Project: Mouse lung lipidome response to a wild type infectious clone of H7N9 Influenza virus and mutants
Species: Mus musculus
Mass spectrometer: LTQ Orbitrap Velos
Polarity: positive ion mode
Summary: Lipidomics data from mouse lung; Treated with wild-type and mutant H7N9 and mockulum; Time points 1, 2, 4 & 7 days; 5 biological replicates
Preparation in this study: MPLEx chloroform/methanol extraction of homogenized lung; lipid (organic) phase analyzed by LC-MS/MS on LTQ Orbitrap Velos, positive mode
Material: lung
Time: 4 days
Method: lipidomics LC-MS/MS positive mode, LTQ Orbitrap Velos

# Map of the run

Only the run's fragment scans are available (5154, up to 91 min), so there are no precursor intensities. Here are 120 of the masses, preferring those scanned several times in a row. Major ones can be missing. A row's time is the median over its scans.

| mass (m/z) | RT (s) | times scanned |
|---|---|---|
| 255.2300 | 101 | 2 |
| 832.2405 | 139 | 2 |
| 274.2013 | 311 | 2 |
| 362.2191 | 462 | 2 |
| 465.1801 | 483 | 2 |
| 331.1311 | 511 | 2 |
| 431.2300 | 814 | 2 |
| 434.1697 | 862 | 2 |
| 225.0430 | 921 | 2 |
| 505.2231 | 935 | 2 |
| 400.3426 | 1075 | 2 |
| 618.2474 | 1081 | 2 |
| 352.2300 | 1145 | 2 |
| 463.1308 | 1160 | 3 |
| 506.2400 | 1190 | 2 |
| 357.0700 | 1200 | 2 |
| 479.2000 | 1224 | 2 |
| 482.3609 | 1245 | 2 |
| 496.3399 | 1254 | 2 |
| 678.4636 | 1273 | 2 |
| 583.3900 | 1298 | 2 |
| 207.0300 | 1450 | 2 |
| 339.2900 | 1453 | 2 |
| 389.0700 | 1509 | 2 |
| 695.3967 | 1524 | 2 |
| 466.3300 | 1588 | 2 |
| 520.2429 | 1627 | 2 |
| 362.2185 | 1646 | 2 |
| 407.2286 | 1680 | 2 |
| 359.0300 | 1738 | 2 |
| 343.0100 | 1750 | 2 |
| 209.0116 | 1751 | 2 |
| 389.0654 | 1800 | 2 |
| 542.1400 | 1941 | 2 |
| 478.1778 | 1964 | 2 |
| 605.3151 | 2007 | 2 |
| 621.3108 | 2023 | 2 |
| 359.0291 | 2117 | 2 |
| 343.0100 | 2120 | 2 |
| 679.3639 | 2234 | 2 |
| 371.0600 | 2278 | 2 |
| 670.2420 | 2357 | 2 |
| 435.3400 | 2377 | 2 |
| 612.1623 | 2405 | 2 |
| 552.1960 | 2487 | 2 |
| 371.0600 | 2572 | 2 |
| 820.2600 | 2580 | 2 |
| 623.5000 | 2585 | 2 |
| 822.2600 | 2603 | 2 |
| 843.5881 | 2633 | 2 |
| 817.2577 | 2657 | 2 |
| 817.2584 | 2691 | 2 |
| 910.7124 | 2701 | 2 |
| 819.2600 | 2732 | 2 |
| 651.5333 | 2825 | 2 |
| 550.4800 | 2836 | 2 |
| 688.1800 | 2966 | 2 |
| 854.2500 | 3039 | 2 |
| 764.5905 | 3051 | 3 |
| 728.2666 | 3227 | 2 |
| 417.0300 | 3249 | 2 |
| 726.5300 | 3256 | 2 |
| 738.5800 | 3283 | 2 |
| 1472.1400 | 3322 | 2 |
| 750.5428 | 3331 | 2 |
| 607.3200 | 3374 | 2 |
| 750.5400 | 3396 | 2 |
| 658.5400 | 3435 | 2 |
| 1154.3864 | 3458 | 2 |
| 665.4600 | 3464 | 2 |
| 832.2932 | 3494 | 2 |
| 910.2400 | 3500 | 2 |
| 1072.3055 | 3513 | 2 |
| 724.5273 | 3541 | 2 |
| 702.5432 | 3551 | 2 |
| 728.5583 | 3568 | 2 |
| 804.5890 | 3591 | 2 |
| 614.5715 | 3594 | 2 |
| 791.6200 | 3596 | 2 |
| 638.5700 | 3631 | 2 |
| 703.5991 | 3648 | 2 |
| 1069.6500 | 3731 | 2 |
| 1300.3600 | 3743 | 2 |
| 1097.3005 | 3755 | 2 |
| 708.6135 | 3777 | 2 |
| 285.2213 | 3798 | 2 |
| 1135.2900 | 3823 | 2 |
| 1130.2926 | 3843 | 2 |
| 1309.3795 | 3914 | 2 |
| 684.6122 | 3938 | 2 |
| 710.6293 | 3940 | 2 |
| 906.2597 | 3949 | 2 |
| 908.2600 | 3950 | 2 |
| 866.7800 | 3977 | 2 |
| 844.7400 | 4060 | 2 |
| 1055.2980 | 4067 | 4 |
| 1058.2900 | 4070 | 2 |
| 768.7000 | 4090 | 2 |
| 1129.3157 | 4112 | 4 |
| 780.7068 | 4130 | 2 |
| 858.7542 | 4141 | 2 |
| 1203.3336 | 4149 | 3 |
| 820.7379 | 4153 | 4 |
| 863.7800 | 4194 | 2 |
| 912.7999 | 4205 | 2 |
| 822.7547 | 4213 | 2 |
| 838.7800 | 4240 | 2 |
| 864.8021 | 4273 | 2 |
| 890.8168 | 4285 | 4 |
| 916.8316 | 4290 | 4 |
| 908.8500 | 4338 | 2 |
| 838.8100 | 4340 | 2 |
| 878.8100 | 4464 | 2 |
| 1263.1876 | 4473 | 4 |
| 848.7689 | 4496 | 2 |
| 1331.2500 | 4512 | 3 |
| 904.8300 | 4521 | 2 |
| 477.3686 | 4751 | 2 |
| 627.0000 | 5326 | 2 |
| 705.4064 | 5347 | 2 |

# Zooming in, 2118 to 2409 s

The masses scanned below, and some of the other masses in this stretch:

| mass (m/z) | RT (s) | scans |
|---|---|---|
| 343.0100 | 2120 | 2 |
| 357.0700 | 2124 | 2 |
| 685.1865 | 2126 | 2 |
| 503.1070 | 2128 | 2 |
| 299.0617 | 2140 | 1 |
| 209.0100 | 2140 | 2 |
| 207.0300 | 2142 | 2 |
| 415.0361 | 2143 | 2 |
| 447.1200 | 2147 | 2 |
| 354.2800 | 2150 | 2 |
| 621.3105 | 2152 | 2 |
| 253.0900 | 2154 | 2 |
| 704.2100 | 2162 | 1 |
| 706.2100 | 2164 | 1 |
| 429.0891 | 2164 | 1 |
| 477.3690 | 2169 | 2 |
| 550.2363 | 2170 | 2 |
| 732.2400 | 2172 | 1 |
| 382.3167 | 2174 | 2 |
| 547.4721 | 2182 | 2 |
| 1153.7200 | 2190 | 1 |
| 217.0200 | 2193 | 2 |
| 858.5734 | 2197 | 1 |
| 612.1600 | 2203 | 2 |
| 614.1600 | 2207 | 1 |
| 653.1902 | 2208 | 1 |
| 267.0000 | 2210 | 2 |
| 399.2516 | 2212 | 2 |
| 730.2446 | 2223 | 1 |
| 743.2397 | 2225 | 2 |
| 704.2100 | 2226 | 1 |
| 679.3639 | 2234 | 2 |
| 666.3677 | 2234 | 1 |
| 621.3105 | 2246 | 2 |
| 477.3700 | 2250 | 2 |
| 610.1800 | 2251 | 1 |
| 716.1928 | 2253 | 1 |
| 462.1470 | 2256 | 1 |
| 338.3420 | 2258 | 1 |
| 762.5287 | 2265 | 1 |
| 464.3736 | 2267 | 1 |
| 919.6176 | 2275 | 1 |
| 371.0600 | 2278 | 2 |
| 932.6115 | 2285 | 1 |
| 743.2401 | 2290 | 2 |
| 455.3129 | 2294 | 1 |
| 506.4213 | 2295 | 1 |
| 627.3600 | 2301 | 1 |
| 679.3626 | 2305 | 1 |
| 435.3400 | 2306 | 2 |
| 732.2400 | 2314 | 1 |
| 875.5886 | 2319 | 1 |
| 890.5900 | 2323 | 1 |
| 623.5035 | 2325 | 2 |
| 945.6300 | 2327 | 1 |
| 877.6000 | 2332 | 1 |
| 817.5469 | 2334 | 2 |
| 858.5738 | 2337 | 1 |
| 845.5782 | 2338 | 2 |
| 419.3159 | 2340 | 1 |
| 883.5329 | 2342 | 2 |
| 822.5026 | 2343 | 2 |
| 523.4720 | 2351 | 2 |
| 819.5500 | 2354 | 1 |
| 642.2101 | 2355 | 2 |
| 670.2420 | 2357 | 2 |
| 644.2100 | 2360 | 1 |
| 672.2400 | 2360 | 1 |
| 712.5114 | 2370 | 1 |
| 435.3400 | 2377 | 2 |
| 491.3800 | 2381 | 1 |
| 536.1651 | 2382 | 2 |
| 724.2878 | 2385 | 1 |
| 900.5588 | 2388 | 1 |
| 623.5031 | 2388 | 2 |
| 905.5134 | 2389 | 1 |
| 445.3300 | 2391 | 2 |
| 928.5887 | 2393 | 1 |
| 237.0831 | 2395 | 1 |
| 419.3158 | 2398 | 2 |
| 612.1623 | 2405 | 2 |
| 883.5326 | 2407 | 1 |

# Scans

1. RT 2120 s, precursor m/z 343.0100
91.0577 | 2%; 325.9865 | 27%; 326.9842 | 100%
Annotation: Likely inorganic or metal-containing ion.

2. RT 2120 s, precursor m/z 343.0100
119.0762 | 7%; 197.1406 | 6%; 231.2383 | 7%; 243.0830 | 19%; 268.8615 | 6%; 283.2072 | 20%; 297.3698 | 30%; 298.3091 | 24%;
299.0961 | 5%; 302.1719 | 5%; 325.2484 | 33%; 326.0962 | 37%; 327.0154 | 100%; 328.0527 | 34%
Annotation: Likely inorganic or metal-containing ion. This scan alone may not settle the call.

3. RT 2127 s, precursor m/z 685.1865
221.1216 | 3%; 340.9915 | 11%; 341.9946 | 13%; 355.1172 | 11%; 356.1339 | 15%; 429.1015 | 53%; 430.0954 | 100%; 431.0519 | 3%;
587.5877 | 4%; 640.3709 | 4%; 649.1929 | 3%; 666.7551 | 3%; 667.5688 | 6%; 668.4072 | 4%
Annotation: Likely siloxane background ion. This scan alone may not settle the call.

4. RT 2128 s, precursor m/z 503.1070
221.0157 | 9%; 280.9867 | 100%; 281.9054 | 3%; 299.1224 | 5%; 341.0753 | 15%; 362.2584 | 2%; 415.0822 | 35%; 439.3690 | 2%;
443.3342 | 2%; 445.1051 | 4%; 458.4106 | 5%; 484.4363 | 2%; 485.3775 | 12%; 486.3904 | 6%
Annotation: Likely siloxane background ion. This scan alone may not settle the call.

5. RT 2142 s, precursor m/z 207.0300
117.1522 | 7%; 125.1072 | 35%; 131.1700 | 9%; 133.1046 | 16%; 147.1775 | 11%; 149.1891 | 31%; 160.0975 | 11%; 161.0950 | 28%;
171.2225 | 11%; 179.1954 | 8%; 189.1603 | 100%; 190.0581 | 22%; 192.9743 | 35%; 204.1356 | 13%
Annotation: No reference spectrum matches. No confident formula.

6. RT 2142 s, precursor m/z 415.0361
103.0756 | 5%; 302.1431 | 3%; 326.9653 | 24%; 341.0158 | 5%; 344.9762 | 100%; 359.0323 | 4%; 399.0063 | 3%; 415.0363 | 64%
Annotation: Likely inorganic or metal-containing ion.

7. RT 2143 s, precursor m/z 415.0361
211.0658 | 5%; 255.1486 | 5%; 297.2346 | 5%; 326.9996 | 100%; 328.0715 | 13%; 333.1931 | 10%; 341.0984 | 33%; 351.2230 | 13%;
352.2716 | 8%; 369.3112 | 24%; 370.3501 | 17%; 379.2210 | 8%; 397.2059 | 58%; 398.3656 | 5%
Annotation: Likely inorganic or metal-containing ion. This scan alone may not settle the call.

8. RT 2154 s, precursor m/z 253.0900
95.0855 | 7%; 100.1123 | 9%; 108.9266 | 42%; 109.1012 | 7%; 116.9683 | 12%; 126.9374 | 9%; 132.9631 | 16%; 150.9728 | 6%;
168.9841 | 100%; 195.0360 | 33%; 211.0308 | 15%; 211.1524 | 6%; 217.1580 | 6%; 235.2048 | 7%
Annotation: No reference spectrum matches. No confident formula. Low-mass fragments fit 109.1012 C8H13+, 95.0855 C7H11+.

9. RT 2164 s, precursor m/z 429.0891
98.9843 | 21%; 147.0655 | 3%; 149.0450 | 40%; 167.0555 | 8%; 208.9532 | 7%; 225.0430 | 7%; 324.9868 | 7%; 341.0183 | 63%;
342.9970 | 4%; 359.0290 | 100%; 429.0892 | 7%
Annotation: Likely siloxane background ion.

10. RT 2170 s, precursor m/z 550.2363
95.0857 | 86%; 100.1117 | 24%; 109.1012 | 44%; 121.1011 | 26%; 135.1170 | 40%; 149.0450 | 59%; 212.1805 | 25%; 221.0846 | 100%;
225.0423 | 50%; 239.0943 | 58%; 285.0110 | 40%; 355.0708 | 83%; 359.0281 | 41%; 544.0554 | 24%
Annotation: Likely siloxane background ion.

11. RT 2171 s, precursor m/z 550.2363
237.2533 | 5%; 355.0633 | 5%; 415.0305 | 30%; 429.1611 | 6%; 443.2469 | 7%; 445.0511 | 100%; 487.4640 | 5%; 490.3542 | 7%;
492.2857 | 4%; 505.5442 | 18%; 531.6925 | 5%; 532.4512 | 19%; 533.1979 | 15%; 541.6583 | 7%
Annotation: Likely siloxane background ion. This scan alone may not settle the call.

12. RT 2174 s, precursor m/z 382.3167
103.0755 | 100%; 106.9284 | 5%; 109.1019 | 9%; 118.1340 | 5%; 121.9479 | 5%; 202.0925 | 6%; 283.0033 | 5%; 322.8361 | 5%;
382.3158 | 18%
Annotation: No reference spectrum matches. No confident formula. Low-mass fragments fit 109.1019 C8H13+.

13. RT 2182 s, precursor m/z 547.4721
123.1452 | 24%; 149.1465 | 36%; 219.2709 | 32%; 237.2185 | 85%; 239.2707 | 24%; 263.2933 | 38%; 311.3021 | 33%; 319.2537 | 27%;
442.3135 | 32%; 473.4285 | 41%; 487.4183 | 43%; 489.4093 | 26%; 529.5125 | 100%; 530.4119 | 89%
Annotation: Composition C35H63O4+; not identified further. This scan alone may not settle the call. Some main peaks are unassigned, so the spectrum may be mixed.

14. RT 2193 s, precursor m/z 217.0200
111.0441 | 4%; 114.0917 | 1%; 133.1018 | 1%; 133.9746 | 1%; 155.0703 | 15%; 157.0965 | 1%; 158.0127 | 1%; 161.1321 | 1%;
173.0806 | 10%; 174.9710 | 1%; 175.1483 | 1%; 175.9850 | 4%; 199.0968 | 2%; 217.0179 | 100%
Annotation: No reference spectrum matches. No confident formula.

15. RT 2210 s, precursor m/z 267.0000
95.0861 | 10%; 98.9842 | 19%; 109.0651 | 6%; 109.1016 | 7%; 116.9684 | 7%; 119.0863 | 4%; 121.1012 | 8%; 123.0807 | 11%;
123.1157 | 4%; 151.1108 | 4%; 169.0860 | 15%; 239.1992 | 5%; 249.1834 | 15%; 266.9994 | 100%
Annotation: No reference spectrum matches. No confident formula.

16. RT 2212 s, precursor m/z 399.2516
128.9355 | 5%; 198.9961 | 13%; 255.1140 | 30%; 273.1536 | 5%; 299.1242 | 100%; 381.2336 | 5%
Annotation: [M+H]+ of C18H39O7P, probably Tri(butoxyethyl)phosphate, CCCCOCCOP(=O)(OCCOCCCC)OCCOCCCC. Class: Organic phosphoric acids and derivatives. This scan alone may not settle the call.
Peak assignments: 299.1242 = C11H24O7P+
Chance of each structure for C18H39O7P [M+H]+: Tri(butoxyethyl)phosphate, CCCCOCCOP(=O)(OCCOCCCC)OCCOCCCC (0.85); none of these (0.15)

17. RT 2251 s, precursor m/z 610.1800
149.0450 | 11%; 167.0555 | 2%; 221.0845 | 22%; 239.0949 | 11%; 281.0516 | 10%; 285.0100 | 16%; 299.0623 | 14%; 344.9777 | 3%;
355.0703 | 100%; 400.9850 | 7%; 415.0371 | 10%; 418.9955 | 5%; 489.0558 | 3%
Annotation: Likely siloxane background ion. This scan alone may not settle the call.

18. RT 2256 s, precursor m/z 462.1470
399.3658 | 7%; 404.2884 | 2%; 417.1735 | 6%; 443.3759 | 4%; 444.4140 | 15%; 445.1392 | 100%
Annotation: Likely siloxane background ion. This scan alone may not settle the call.

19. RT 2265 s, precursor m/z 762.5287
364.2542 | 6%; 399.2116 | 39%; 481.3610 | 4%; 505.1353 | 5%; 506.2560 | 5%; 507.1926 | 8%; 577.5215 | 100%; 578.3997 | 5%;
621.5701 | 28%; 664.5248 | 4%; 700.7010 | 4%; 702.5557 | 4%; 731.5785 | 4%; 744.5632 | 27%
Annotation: Lipid: PS 34:1 (C40H76NO10P, [M+H]+). Sum composition; the individual chains are not resolved.
Peak assignments: 577.5215 = C37H69O4+; 664.5248 = C36H75NO7P+

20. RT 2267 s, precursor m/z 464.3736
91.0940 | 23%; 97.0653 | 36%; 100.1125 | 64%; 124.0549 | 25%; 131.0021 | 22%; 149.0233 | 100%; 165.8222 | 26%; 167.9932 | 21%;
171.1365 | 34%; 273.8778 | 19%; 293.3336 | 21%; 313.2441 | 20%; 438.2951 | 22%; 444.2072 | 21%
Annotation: Composition C28H50NO4+; not identified further.

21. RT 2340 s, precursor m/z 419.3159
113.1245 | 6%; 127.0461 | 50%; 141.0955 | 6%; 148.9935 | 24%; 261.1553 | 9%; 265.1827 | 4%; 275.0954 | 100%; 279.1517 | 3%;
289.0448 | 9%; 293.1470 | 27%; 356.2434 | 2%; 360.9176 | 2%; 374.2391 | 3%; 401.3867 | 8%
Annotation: Ion formula probably C26H43O4+. This scan alone may not settle the call. Some main peaks are unassigned, so the spectrum may be mixed.

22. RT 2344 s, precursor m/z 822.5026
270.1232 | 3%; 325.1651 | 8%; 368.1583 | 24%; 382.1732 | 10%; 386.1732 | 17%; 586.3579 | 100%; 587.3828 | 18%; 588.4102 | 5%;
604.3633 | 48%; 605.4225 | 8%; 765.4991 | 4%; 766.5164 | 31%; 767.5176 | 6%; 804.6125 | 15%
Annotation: C48H69N3NaO7+; most likely C48H69N3O7 as [M+Na]+. No structure assigned. This scan alone may not settle the call.
Peak assignments: 325.1651 = C17H25O6+; 368.1583 = C18H23N3NaO4+; 382.1732 = C19H25N3NaO4+; 586.3579 = C31H51N2NaO7+•; 605.4225 = C39H57O5+
Chance of each structure for C48H69N3O7 [M+Na]+: CC(C)(C)c1cc(Cn2c(=O)n(Cc3cc(C(C)(C)C)c(O)c(C(C)(C)C)c3)c(=O)n(Cc3cc(C(C)(C)C)c(O)c(C(C)(C)CO)c3)c2=O)cc(C(C)(C)C)c1O (in silico) (0.05); CC(C)(C)c1cc(Cn2c(=O)n(Cc3cc(C(C)(C)C)c(O)c(C(C)(C)C)c3)c(=O)n(C(O)c3cc(C(C)(C)C)c(O)c(C(C)(C)C)c3)c2=O)cc(C(C)(C)C)c1O (in silico) (0.03); CC(C)(C)c1cc(Cn2c(=O)n(Cc3cc(C(C)(C)C)c(O)c(C(C)(C)C)c3)c(=O)n(Cc3cc(C(C)(C)C)c(O)c(C(C)(C)C)c3O)c2=O)cc(C(C)(C)C)c1O (in silico) (0.03); none of these (0.89)

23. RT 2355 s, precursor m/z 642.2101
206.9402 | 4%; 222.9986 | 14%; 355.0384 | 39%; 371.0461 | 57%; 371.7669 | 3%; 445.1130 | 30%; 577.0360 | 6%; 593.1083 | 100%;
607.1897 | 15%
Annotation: Likely siloxane background ion. This scan alone may not settle the call.

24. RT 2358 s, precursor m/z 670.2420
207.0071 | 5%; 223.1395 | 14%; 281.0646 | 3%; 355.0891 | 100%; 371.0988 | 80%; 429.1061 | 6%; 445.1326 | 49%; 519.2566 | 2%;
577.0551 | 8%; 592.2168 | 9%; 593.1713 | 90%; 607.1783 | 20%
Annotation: Likely siloxane background ion. This scan alone may not settle the call.

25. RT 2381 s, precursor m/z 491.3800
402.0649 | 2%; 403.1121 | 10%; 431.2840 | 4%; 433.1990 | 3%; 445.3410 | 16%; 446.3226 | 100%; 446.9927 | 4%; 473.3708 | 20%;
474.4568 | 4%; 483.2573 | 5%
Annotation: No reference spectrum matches. No confident formula. Precursor loses H2O to 473.3708, C2H7N to 446.3226, C2H6O to 445.3410.

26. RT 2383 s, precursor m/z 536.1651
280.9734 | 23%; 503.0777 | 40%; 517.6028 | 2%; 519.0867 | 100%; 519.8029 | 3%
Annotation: Likely siloxane background ion. This scan alone may not settle the call.

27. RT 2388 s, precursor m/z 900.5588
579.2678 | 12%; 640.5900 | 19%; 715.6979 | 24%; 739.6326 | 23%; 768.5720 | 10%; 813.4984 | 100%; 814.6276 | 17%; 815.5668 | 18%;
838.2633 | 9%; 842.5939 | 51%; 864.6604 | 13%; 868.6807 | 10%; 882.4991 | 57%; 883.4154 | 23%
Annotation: Ion formula probably C47H83NO13P+. Some main peaks are unassigned, so the spectrum may be mixed.

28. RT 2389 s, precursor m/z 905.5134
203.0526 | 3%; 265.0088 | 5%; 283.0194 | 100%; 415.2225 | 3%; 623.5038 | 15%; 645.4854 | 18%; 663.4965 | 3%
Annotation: [M+Na]+ of PI 38:6, C47H79O13P.
Peak assignments: 265.0088 = C6H11NaO8P+; 283.0194 = C6H13NaO9P+

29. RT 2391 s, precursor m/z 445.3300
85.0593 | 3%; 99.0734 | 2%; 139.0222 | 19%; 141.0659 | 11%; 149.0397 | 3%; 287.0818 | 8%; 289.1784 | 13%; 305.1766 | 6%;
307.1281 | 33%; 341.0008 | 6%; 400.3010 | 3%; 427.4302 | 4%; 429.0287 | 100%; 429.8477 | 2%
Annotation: Likely siloxane background ion. This scan alone may not settle the call.

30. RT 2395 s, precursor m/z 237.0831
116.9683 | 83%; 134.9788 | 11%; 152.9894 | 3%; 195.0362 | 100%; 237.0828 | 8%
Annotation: Likely inorganic or metal-containing ion.

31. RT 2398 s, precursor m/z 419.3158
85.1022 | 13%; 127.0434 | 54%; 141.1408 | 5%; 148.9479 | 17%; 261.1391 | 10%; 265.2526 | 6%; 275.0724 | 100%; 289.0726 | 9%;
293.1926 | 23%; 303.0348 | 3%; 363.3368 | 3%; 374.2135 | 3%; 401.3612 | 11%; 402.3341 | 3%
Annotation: Ion formula probably C26H43O4+. Some main peaks are unassigned, so the spectrum may be mixed.

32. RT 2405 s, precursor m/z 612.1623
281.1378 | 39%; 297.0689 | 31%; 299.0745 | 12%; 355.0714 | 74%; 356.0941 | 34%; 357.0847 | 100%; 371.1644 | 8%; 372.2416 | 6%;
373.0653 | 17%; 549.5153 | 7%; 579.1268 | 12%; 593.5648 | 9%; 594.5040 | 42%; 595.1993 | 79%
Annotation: Likely siloxane background ion. This scan alone may not settle the call.

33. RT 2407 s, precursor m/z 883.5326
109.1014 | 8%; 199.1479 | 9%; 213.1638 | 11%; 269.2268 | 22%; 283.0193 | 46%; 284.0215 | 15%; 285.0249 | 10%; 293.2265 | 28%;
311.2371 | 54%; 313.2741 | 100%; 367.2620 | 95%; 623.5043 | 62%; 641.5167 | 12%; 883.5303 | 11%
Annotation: Probably PI 38:6, C47H79O13P, as [M+H]+.
Peak assignments: 109.1014 = C8H13+; 199.1479 = C15H19+; 213.1638 = C16H21+; 269.2268 = C20H29+; 293.2265 = C22H29+; 311.2371 = C22H31O+; 313.2741 = C19H37O3+; 641.5167 = C41H69O5+; 883.5303 = precursor

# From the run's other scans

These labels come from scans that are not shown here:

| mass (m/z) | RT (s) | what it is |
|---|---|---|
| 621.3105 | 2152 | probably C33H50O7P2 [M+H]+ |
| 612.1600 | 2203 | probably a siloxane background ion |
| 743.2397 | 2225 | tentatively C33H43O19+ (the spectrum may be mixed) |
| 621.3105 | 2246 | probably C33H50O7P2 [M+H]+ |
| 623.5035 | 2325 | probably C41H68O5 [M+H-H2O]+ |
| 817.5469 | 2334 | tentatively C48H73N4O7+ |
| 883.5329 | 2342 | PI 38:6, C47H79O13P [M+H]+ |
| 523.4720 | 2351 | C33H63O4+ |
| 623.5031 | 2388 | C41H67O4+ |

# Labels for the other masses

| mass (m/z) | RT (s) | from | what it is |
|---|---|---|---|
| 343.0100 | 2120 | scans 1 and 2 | probably an inorganic or metal-containing ion |
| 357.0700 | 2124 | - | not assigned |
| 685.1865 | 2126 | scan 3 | probably a siloxane background ion |
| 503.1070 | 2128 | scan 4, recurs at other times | probably a siloxane background ion (perhaps background, or a peak's tail) |
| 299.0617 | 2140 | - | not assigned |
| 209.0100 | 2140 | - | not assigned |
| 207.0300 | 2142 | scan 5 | not assigned |
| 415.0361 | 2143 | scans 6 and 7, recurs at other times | probably an inorganic or metal-containing ion (perhaps background, or a peak's tail) |
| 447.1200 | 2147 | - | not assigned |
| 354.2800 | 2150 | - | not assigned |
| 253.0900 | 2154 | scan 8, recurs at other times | not assigned (perhaps background, or a peak's tail) |
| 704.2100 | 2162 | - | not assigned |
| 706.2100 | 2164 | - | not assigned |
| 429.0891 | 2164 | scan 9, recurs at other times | probably a siloxane background ion (perhaps background, or a peak's tail) |
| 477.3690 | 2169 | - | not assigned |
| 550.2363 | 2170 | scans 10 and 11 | probably a siloxane background ion |
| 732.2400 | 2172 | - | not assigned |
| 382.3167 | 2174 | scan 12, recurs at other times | not assigned (perhaps background, or a peak's tail) |
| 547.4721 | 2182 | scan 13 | probably C35H63O4+ (the spectrum may be mixed) |
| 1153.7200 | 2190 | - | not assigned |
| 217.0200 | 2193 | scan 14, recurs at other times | not assigned (perhaps background, or a peak's tail) |
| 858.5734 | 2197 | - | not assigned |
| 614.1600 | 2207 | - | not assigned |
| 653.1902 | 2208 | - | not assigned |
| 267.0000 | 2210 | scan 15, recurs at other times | not assigned (perhaps background, or a peak's tail) |
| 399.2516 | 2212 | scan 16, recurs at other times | likely Tri(butoxyethyl)phosphate, C18H39O7P [M+H]+, usually a lab contaminant (perhaps background, or a peak's tail) |
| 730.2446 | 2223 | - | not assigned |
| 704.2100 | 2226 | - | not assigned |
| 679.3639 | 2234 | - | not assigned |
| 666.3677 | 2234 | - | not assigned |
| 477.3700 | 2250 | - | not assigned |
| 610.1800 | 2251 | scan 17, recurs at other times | probably a siloxane background ion (perhaps background, or a peak's tail) |
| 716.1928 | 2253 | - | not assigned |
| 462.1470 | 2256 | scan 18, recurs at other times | probably a siloxane background ion (perhaps background, or a peak's tail) |
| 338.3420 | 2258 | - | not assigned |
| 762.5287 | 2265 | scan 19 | PS 34:1, C40H76NO10P [M+H]+ |
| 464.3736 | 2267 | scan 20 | probably C28H50NO4+ |
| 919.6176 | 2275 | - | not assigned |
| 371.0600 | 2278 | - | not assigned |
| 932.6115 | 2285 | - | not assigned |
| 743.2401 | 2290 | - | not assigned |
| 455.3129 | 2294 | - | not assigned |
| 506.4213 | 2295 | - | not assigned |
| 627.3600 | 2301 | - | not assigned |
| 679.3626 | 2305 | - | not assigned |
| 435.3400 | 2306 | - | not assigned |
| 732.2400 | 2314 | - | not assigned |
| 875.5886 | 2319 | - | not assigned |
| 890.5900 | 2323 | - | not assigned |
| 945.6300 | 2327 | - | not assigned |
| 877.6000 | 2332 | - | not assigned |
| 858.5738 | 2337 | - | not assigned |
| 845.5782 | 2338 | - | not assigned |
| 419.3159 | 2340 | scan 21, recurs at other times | tentatively C26H43O4+ (the spectrum may be mixed) (perhaps background, or a peak's tail) |
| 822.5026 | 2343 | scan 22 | probably C48H69N3O7 [M+Na]+ |
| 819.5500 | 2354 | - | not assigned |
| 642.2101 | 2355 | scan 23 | probably a siloxane background ion |
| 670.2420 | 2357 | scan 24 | probably a siloxane background ion |
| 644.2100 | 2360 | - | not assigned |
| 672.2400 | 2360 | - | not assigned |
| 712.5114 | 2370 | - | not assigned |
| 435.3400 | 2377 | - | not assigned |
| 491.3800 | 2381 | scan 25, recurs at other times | not assigned (perhaps background, or a peak's tail) |
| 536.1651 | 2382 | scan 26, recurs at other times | probably a siloxane background ion (perhaps background, or a peak's tail) |
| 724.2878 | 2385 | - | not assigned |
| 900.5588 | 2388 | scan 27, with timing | probably [M+NH4]+ of the molecule that gives 905.5134 (PI 38:6) |
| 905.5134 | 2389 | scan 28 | PI 38:6, C47H79O13P [M+Na]+ |
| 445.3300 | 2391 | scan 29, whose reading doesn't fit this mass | not assigned |
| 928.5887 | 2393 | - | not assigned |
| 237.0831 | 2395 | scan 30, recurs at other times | probably an inorganic or metal-containing ion (perhaps background, or a peak's tail) |
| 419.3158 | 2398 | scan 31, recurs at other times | tentatively C26H43O4+ (the spectrum may be mixed) (perhaps background, or a peak's tail) |
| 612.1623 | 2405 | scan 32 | probably a siloxane background ion |
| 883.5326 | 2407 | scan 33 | likely PI 38:6, C47H79O13P [M+H]+ |

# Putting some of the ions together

- At 2389 s, 2 masses probably come from one molecule, PI 38:6 (C47H79O13P): 905.5134 [M+Na]+ and 900.5588 [M+NH4]+.